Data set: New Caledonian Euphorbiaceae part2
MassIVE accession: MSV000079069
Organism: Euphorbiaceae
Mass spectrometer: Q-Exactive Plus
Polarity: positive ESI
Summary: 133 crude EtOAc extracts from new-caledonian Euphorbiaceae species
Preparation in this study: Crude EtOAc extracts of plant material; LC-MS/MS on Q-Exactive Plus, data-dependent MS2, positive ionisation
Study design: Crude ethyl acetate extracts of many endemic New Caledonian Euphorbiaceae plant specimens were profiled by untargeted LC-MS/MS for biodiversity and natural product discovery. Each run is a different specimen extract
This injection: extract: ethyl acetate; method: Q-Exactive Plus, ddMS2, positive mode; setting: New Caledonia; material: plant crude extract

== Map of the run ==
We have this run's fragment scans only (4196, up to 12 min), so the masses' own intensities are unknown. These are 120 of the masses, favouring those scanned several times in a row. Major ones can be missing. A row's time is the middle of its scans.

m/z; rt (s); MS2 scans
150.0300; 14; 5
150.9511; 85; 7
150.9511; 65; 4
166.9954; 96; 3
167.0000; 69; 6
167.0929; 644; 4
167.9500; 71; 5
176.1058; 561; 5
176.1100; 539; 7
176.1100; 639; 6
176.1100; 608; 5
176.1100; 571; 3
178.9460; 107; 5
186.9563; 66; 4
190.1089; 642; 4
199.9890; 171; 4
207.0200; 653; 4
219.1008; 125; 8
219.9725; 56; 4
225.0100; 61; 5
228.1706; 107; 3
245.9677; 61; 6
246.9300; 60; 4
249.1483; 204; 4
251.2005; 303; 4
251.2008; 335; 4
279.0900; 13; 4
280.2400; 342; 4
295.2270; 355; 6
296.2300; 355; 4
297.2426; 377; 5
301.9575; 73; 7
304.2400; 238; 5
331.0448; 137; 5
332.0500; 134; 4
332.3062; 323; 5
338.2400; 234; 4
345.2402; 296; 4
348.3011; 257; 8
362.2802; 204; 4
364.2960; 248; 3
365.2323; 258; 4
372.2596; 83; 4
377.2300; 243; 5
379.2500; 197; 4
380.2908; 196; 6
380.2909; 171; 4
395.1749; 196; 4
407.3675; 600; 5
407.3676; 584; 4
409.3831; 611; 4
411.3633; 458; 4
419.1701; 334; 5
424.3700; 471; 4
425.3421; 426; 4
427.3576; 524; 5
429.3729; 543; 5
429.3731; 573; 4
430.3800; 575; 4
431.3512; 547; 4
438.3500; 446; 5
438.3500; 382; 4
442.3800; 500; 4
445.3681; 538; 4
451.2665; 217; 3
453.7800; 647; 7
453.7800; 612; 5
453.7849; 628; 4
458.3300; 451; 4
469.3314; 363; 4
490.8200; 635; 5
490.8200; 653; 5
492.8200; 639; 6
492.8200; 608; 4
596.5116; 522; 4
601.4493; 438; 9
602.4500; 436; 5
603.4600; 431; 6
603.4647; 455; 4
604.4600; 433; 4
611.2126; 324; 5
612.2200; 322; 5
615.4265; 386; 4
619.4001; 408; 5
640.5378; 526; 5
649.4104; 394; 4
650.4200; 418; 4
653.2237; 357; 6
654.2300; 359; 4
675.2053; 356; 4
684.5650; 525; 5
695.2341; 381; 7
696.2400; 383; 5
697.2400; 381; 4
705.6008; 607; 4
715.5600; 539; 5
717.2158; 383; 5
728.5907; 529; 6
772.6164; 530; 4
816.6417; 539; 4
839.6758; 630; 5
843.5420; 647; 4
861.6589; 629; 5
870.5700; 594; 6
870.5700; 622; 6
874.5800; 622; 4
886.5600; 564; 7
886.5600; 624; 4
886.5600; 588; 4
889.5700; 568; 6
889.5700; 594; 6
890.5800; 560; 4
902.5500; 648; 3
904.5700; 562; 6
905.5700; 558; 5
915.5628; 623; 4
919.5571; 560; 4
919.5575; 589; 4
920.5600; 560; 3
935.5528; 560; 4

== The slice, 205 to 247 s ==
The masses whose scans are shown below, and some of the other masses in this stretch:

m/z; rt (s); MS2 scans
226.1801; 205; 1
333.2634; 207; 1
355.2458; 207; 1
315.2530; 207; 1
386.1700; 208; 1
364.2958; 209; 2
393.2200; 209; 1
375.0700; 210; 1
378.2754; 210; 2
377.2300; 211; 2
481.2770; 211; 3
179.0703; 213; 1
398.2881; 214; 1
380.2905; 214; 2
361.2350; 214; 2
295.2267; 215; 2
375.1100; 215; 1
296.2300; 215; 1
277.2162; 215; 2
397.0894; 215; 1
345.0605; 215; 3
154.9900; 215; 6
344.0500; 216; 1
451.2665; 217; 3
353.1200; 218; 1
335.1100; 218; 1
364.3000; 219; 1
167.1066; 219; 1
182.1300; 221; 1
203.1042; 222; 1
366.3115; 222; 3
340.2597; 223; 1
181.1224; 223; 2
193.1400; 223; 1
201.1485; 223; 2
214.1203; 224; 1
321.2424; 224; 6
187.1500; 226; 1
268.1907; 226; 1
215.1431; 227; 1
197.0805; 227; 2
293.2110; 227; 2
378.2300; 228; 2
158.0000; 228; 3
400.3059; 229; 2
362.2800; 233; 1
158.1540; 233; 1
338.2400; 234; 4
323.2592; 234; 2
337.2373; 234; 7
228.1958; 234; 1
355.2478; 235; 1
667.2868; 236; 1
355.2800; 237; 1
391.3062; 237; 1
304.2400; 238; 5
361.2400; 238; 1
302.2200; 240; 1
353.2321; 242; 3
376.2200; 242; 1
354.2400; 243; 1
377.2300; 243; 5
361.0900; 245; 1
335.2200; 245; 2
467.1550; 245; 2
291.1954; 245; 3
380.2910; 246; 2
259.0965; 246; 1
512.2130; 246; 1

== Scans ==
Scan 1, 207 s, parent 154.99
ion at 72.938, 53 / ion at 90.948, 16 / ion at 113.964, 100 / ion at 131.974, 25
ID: Likely inorganic or metal-containing ion. Estimated probability 0.80.

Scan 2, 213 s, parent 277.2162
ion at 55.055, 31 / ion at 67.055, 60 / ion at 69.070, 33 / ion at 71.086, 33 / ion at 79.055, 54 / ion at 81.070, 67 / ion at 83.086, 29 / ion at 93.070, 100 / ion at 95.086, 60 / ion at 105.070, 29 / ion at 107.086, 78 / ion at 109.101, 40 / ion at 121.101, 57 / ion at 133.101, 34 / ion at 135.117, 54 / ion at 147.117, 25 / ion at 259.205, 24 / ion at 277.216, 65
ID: Lipid FA 18:4 (C18H28O2, [M+H]+), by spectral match. Belongs to fatty acid.
Peak assignments: 277.216 C18H29O2+ (precursor); 259.205 C18H27O+; 147.117 C11H15+; 133.101 C10H13+; 109.101 C8H13+; 107.086 C8H11+; 105.070 C8H9+; 95.086 C7H11+; 93.070 C7H9+; 83.086 C6H11+; 81.070 C6H9+; 79.055 C6H7+; 71.086 C5H11+; 69.070 C5H9+; 67.055 C5H7+; 55.055 C4H7+

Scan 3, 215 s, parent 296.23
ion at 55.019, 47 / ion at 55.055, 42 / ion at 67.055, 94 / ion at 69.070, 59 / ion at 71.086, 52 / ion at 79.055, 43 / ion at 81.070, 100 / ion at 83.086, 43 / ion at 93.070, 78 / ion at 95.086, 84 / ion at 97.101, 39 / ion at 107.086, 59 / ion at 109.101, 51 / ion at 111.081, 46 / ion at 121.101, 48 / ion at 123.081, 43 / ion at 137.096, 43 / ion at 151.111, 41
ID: Tentative composition C18H31O3+. The selected precursor is its M+1 isotope peak. Estimated probability 0.83.

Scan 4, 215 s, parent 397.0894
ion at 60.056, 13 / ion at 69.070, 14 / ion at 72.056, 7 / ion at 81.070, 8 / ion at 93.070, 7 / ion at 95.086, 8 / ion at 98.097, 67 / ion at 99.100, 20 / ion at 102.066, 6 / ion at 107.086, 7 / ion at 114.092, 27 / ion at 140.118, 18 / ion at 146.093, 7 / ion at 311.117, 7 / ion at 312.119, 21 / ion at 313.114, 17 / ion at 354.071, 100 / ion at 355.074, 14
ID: By mass alone: 146.093 C5H12N3O2+, 140.118 C7H14N3+, 114.092 C6H12NO+, 107.086 C8H11+, 102.066 C3H8N3O+, 98.097 C6H12N+, 95.086 C7H11+, 93.070 C7H9+, 81.070 C6H9+, 69.070 C5H9+. No confident formula. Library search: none.

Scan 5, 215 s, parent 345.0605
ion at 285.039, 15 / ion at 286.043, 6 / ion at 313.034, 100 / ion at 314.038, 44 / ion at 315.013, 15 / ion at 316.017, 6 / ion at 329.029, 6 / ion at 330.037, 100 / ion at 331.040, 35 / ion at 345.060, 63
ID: No confident formula. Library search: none.

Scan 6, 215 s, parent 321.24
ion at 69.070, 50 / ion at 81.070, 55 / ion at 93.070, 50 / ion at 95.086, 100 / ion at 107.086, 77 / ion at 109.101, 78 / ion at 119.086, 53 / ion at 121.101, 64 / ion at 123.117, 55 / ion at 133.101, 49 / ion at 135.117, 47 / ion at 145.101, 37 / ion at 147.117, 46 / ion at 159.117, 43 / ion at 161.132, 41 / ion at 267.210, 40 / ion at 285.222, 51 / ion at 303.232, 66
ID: By mass alone: 123.117 C9H15+, 119.086 C9H11+, 109.101 C8H13+, 107.086 C8H11+, 95.086 C7H11+, 93.070 C7H9+, 81.070 C6H9+, 69.070 C5H9+. No confident formula. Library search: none.

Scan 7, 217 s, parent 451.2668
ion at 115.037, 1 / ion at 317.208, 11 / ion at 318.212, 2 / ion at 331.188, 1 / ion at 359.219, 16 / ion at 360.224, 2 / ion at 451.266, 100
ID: No confident formula. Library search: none.

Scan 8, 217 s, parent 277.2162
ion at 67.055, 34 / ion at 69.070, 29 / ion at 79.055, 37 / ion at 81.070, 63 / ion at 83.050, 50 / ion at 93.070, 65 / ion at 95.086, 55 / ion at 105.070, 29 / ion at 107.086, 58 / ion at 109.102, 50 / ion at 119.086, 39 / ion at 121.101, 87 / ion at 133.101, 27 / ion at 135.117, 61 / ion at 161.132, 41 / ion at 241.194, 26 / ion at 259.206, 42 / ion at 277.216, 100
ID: Lipid FA 18:4 (C18H28O2, [M+H]+), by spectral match. The chain is known only by its carbons and double bonds.
Peak assignments: 277.216 C18H29O2+ (precursor); 259.206 C18H27O+; 161.132 C12H17+; 133.101 C10H13+; 119.086 C9H11+; 109.102 C8H13+; 107.086 C8H11+; 105.070 C8H9+; 95.086 C7H11+; 93.070 C7H9+; 81.070 C6H9+; 79.055 C6H7+; 69.070 C5H9+; 67.055 C5H7+

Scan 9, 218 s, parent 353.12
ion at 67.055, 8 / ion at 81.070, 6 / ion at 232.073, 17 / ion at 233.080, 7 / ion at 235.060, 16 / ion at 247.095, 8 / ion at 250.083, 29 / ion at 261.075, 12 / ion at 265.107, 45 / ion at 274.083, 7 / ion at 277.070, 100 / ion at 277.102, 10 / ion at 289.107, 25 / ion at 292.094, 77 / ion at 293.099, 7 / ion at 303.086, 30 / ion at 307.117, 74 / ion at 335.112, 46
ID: By mass alone: 81.070 C6H9+, 67.055 C5H7+. No confident formula. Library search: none.

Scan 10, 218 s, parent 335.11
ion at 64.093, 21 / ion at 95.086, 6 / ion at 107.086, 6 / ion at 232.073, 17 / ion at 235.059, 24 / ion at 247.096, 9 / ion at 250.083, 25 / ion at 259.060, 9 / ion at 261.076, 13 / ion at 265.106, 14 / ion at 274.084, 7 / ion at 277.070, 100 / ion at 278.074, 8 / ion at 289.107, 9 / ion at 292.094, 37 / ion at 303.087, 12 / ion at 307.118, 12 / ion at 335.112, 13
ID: By mass alone: 107.086 C8H11+, 95.086 C7H11+. No confident formula. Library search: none.

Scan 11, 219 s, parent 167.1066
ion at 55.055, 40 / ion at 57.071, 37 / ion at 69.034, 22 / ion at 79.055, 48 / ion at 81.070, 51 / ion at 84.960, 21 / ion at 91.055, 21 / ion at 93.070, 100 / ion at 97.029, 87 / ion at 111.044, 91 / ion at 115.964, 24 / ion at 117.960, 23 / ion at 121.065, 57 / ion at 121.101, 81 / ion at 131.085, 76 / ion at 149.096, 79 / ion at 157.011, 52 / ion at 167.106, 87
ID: Formula C10H14O2, ion [M+H]+. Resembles 4-tert-Butylcatechol (CC(C)(C)c1ccc(O)c(O)c1) but not peak for peak; possibly an isomer. Alternative with the same formula: 6-Pentyl-2H-pyran-2-one (CCCCCc1cccc(=O)o1).
Peak assignments: 167.106 C10H15O2+ (precursor); 149.096 C10H13O+; 131.085 C10H11+; 121.065 C8H9O+; 111.044 C6H7O2+; 97.029 C5H5O2+; 93.070 C7H9+; 91.055 C7H7+; 81.070 C6H9+; 79.055 C6H7+; 69.034 C4H5O+; 55.055 C4H7+

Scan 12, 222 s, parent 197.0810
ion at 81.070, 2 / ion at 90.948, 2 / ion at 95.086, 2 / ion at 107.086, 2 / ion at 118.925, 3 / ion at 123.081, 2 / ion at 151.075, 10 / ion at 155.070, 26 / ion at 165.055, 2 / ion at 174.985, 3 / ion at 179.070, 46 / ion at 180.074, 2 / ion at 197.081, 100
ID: C10H12O4, [M+H]+: Xanthoxylin or an isomer (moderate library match). Oc1cc(OC)cc(OC)c1C(C)=O. Belongs to Organic oxygen compounds > Organooxygen compounds.
Peak assignments: 197.081 C10H13O4+ (precursor); 179.070 C10H11O3+; 155.070 C8H11O3+; 151.075 C9H11O2+; 123.081 C8H11O+

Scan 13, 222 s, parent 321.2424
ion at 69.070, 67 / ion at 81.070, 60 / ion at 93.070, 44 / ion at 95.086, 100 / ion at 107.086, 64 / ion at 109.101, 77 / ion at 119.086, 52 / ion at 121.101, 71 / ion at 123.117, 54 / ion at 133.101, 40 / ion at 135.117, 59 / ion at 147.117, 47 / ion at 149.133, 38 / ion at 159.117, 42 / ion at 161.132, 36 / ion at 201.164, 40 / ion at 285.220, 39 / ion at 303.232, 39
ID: Tentative: Grindelic acid (C20H32O3, [M+H]+), C1(C)(CC(=O)O)CCC2(O1)C(C)=CCC1C(C)(C)CCCC12C, or a close isomer. Alternative with the same formula: CC1=CCC(C(C)(C)O)CCC(C)=CCCC(C(=O)O)=CCC1.
Peak assignments: 201.164 C15H21+; 161.132 C12H17+; 159.117 C12H15+; 149.133 C11H17+; 147.117 C11H15+; 133.101 C10H13+; 123.117 C9H15+; 119.086 C9H11+; 109.101 C8H13+; 107.086 C8H11+; 95.086 C7H11+; 93.070 C7H9+; 81.070 C6H9+; 69.070 C5H9+

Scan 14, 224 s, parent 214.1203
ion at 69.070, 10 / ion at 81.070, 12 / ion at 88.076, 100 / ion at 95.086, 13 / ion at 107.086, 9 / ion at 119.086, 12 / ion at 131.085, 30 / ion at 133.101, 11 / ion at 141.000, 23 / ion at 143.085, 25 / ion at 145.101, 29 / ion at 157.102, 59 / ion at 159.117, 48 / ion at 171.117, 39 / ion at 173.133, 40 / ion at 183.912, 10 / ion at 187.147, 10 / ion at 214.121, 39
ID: By mass alone: 159.117 C12H15+, 145.101 C11H13+, 133.101 C10H13+, 131.085 C10H11+, 119.086 C9H11+, 107.086 C8H11+, 95.086 C7H11+, 88.076 C4H10NO+, 81.070 C6H9+, 69.070 C5H9+. No confident formula. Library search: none.

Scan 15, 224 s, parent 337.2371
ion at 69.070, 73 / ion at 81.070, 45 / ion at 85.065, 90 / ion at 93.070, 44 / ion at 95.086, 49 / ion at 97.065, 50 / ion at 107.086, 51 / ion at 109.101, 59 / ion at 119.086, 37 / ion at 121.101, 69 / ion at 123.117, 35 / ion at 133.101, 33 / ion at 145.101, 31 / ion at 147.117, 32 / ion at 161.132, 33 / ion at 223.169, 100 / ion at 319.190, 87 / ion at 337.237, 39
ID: By mass alone: 147.117 C11H15+, 145.101 C11H13+, 133.101 C10H13+, 123.117 C9H15+, 119.086 C9H11+, 109.101 C8H13+, 107.086 C8H11+, 97.065 C6H9O+, 95.086 C7H11+, 93.070 C7H9+, 85.065 C5H9O+, 81.070 C6H9+, 69.070 C5H9+. No confident formula. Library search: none.

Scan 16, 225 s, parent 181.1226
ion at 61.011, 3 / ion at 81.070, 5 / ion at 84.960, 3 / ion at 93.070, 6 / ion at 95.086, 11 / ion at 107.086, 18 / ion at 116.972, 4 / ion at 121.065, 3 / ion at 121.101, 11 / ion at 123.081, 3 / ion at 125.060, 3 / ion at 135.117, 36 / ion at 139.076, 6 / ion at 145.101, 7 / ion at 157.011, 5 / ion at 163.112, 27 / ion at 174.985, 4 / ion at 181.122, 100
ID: [M+H]+, C11H16O2, CC1(C)CCCC2(C)OC(=O)C=C12, Dihydroactinidiolide [level 2].
Peak assignments: 181.122 C11H17O2+ (precursor); 163.112 C11H15O+; 145.101 C11H13+; 139.076 C8H11O2+; 125.060 C7H9O2+; 123.081 C8H11O+; 121.065 C8H9O+; 107.086 C8H11+; 95.086 C7H11+; 93.070 C7H9+; 81.070 C6H9+

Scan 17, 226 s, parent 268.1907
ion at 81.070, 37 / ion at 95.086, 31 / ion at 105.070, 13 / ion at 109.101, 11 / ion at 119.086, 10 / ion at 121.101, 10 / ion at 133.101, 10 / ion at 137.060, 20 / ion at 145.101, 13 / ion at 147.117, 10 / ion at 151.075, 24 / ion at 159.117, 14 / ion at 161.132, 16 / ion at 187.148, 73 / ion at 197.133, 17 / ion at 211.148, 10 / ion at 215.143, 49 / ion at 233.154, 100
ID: Level 3: C15H22O3 | [M+NH4]+ | C=CC(C)(O)CCC=C(C)C1CC=C(C)C(=O)O1 or isomer. Belongs to Prenol lipids.
Peak assignments: 233.154 C15H21O2+; 215.143 C15H19O+; 197.133 C15H17+; 187.148 C14H19+; 161.132 C12H17+; 159.117 C12H15+; 151.075 C9H11O2+; 147.117 C11H15+; 145.101 C11H13+; 137.060 C8H9O2+; 133.101 C10H13+; 119.086 C9H11+; 109.101 C8H13+; 105.070 C8H9+; 95.086 C7H11+; 81.070 C6H9+

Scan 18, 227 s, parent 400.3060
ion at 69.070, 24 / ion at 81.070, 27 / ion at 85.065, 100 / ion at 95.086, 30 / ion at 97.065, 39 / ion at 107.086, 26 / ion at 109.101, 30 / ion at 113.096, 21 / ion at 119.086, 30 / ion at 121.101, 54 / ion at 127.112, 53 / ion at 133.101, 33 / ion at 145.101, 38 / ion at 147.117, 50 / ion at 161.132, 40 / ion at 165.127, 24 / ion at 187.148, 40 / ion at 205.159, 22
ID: By mass alone: 161.132 C12H17+, 147.117 C11H15+, 133.101 C10H13+, 127.112 C8H15O+, 119.086 C9H11+, 113.096 C7H13O+, 109.101 C8H13+, 107.086 C8H11+, 97.065 C6H9O+, 95.086 C7H11+, 85.065 C5H9O+, 81.070 C6H9+, 69.070 C5H9+. No confident formula. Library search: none.

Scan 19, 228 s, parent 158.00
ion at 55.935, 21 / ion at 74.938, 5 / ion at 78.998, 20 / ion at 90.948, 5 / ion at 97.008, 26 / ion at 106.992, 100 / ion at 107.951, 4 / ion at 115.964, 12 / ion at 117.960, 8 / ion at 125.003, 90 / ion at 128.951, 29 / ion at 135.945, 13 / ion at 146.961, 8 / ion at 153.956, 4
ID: Likely inorganic or metal-containing ion. Estimated probability 0.80.

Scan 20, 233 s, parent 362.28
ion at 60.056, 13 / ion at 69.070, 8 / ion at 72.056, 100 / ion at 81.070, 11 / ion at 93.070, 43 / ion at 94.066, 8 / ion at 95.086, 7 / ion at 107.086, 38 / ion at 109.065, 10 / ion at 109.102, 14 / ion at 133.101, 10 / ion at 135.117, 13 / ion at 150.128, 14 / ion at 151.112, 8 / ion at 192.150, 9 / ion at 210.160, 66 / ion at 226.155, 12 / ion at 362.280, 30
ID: By mass alone: 150.128 C10H16N+, 133.101 C10H13+, 109.102 C8H13+, 109.065 C7H9O+, 107.086 C8H11+, 95.086 C7H11+, 94.066 C6H8N+, 93.070 C7H9+, 81.070 C6H9+, 69.070 C5H9+. No confident formula. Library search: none.

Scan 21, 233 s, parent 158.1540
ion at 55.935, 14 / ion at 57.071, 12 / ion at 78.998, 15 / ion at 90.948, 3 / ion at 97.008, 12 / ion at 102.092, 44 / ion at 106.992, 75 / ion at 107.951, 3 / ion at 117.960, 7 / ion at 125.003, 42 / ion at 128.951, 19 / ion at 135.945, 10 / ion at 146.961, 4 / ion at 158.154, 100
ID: By mass alone: 102.092 C5H12NO+, 57.071 C4H9+. No confident formula. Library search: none.

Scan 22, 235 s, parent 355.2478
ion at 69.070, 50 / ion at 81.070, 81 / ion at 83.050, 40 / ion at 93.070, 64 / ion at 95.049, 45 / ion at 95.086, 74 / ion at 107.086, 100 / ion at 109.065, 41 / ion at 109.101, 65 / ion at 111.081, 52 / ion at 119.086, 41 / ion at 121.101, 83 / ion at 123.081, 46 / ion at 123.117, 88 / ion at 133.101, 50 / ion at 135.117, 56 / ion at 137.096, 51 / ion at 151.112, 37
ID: C20H34O5, [M+H]+: CC1CCC2(CO)C(C(=O)O)=CCCC2C1(C)CCC(CO)CCO or an isomer (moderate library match).
Peak assignments: 133.101 C10H13+; 123.117 C9H15+; 119.086 C9H11+; 111.081 C7H11O+; 109.101 C8H13+; 107.086 C8H11+; 95.086 C7H11+; 93.070 C7H9+; 83.050 C5H7O+; 81.070 C6H9+; 69.070 C5H9+

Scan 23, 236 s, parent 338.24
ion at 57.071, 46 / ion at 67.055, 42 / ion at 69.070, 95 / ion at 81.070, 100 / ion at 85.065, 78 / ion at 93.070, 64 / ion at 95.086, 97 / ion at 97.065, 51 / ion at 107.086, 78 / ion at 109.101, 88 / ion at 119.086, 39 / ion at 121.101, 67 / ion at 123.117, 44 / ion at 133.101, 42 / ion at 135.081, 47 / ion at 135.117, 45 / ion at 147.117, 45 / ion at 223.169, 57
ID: Tentative composition C20H33O4+. The selected precursor is its M+1 isotope peak. Estimated probability 0.90.

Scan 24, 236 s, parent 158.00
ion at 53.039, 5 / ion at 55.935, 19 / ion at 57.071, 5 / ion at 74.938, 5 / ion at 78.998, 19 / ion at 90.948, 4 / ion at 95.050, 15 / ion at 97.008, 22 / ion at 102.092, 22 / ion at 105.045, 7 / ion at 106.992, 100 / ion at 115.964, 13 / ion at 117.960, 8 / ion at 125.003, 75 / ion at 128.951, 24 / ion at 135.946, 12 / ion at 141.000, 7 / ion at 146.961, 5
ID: Likely inorganic or metal-containing ion. Estimated probability 0.80.

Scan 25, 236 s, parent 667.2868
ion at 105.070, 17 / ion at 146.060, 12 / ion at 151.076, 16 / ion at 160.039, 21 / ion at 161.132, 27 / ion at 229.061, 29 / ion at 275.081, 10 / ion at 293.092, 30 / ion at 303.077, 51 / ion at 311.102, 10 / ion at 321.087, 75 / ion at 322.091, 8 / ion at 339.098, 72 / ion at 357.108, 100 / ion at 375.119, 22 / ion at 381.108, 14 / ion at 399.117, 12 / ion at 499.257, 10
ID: By mass alone: 161.132 C12H17+, 105.070 C8H9+. No confident formula. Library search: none.

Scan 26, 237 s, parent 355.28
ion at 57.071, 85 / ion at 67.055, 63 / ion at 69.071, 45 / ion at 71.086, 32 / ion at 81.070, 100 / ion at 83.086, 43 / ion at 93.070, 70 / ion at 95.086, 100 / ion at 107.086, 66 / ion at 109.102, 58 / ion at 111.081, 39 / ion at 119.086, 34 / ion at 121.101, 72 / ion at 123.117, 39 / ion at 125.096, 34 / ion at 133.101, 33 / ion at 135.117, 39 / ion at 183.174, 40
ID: By mass alone: 133.101 C10H13+, 125.096 C8H13O+, 123.117 C9H15+, 119.086 C9H11+, 111.081 C7H11O+, 109.102 C8H13+, 107.086 C8H11+, 95.086 C7H11+, 93.070 C7H9+, 83.086 C6H11+, 81.070 C6H9+, 71.086 C5H11+, 69.071 C5H9+, 67.055 C5H7+, 57.071 C4H9+. No confident formula. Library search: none.

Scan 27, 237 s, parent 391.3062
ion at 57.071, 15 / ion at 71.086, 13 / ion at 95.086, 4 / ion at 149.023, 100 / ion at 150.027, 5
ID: By mass alone: 71.086 C5H11+, 57.071 C4H9+. No confident formula. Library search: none.

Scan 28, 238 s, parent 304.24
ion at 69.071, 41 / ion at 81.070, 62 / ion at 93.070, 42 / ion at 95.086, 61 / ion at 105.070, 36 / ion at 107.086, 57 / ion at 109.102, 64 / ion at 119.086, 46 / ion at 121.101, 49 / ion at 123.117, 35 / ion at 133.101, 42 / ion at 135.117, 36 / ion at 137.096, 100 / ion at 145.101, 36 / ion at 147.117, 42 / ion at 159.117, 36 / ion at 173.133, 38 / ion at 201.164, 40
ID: By mass alone: 173.133 C13H17+, 159.117 C12H15+, 147.117 C11H15+, 145.101 C11H13+, 137.096 C9H13O+, 133.101 C10H13+, 123.117 C9H15+, 119.086 C9H11+, 109.102 C8H13+, 107.086 C8H11+, 105.070 C8H9+, 95.086 C7H11+, 93.070 C7H9+, 81.070 C6H9+, 69.071 C5H9+. No confident formula. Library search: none.

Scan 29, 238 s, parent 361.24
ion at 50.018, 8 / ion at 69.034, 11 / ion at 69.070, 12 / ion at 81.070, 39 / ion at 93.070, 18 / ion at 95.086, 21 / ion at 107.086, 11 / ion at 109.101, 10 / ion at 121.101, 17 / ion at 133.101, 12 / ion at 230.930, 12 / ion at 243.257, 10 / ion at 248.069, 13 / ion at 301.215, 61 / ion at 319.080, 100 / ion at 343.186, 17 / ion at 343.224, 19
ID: By mass alone: 109.101 C8H13+, 107.086 C8H11+, 95.086 C7H11+, 93.070 C7H9+, 81.070 C6H9+, 69.070 C5H9+, 69.034 C4H5O+. No confident formula. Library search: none.

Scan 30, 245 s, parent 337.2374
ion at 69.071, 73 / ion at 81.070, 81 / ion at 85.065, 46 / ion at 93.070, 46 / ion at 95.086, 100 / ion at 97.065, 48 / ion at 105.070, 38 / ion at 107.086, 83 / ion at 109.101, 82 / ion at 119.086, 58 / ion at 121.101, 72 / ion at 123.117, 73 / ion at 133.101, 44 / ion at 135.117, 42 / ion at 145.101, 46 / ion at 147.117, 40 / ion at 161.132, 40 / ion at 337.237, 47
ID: [M+H-H2O]+ of C20H34O5; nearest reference CC1CCC2(CO)C(C(=O)O)=CCCC2C1(C)CCC(CO)CCO, or a close isomer.
Peak assignments: 337.237 C20H33O4+ (precursor); 161.132 C12H17+; 147.117 C11H15+; 145.101 C11H13+; 133.101 C10H13+; 123.117 C9H15+; 119.086 C9H11+; 109.101 C8H13+; 107.086 C8H11+; 105.070 C8H9+; 97.065 C6H9O+; 95.086 C7H11+; 93.070 C7H9+; 85.065 C5H9O+; 81.070 C6H9+; 69.071 C5H9+

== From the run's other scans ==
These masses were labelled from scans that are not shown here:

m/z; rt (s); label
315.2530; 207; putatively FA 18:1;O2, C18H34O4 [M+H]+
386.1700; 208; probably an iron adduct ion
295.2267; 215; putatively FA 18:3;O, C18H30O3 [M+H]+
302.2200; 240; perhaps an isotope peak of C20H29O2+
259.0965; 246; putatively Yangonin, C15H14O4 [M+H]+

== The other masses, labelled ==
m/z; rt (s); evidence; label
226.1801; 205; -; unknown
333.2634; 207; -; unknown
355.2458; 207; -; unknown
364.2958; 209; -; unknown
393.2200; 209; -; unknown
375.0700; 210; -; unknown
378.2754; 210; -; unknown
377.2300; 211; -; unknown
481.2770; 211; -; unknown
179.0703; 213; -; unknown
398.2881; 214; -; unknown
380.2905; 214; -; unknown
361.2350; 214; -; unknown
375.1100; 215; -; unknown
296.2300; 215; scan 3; perhaps an isotope peak of C18H31O3+
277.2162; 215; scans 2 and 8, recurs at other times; putatively FA 18:4, C18H28O2 [M+H]+ (perhaps background, or a peak's tail)
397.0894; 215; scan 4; unknown
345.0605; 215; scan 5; unknown
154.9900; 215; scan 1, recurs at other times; probably an inorganic or metal-containing ion (perhaps background, or a peak's tail)
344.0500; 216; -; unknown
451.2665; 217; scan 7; unknown
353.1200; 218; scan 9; unknown
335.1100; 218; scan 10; unknown
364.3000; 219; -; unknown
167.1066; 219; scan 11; tentatively 4-tert-Butylcatechol or an isomer, C10H14O2 [M+H]+, usually a lab contaminant
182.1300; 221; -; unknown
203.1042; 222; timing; probably [M+Na]+ of the molecule that gives 181.1224 (putatively Dihydroactinidiolide)
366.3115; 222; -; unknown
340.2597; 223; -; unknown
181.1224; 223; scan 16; putatively Dihydroactinidiolide, C11H16O2 [M+H]+
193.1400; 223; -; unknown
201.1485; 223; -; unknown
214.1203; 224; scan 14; unknown
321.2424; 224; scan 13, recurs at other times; tentatively Grindelic acid or an isomer, C20H32O3 [M+H]+ (perhaps background, or a peak's tail)
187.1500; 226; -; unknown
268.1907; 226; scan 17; tentatively C=CC(C)(O)CCC=C(C)C1CC=C(C)C(=O)O1 or an isomer, C15H22O3 [M+NH4]+
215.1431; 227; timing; probably [M+H-2H2O]+ of the molecule that gives 268.1907 (tentatively C=CC(C)(O)CCC=C(C)C1CC=C(C)C(=O)O1 or an isomer)
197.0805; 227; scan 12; tentatively Xanthoxylin or an isomer, C10H12O4 [M+H]+
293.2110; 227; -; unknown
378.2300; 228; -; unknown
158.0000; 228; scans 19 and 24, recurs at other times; probably an inorganic or metal-containing ion (perhaps background, or a peak's tail)
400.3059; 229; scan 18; unknown
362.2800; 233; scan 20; unknown
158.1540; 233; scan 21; unknown
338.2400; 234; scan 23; perhaps an isotope peak of C20H33O4+
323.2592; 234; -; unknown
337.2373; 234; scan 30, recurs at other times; tentatively CC1CCC2(CO)C(C(=O)O)=CCCC2C1(C)CCC(CO)CCO or an isomer, C20H34O5 [M+H-H2O]+ (perhaps background, or a peak's tail)
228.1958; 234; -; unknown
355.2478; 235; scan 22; tentatively CC1CCC2(CO)C(C(=O)O)=CCCC2C1(C)CCC(CO)CCO or an isomer, C20H34O5 [M+H]+
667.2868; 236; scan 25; unknown
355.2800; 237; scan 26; unknown
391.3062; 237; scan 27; unknown
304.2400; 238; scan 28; unknown
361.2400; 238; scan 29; unknown
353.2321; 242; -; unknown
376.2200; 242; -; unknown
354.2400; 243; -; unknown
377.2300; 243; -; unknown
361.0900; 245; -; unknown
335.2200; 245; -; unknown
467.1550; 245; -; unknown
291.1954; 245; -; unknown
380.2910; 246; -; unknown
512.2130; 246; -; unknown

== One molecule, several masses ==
- At 223 s, 2 masses probably come from one molecule, putatively Dihydroactinidiolide (C11H16O2): 181.1224 [M+H]+ and 203.1042 [M+Na]+.
- At 226 s, 2 masses probably come from one molecule, tentatively C=CC(C)(O)CCC=C(C)C1CC=C(C)C(=O)O1 or an isomer (C15H22O3): 268.1907 [M+NH4]+ and 215.1431 [M+H-2H2O]+.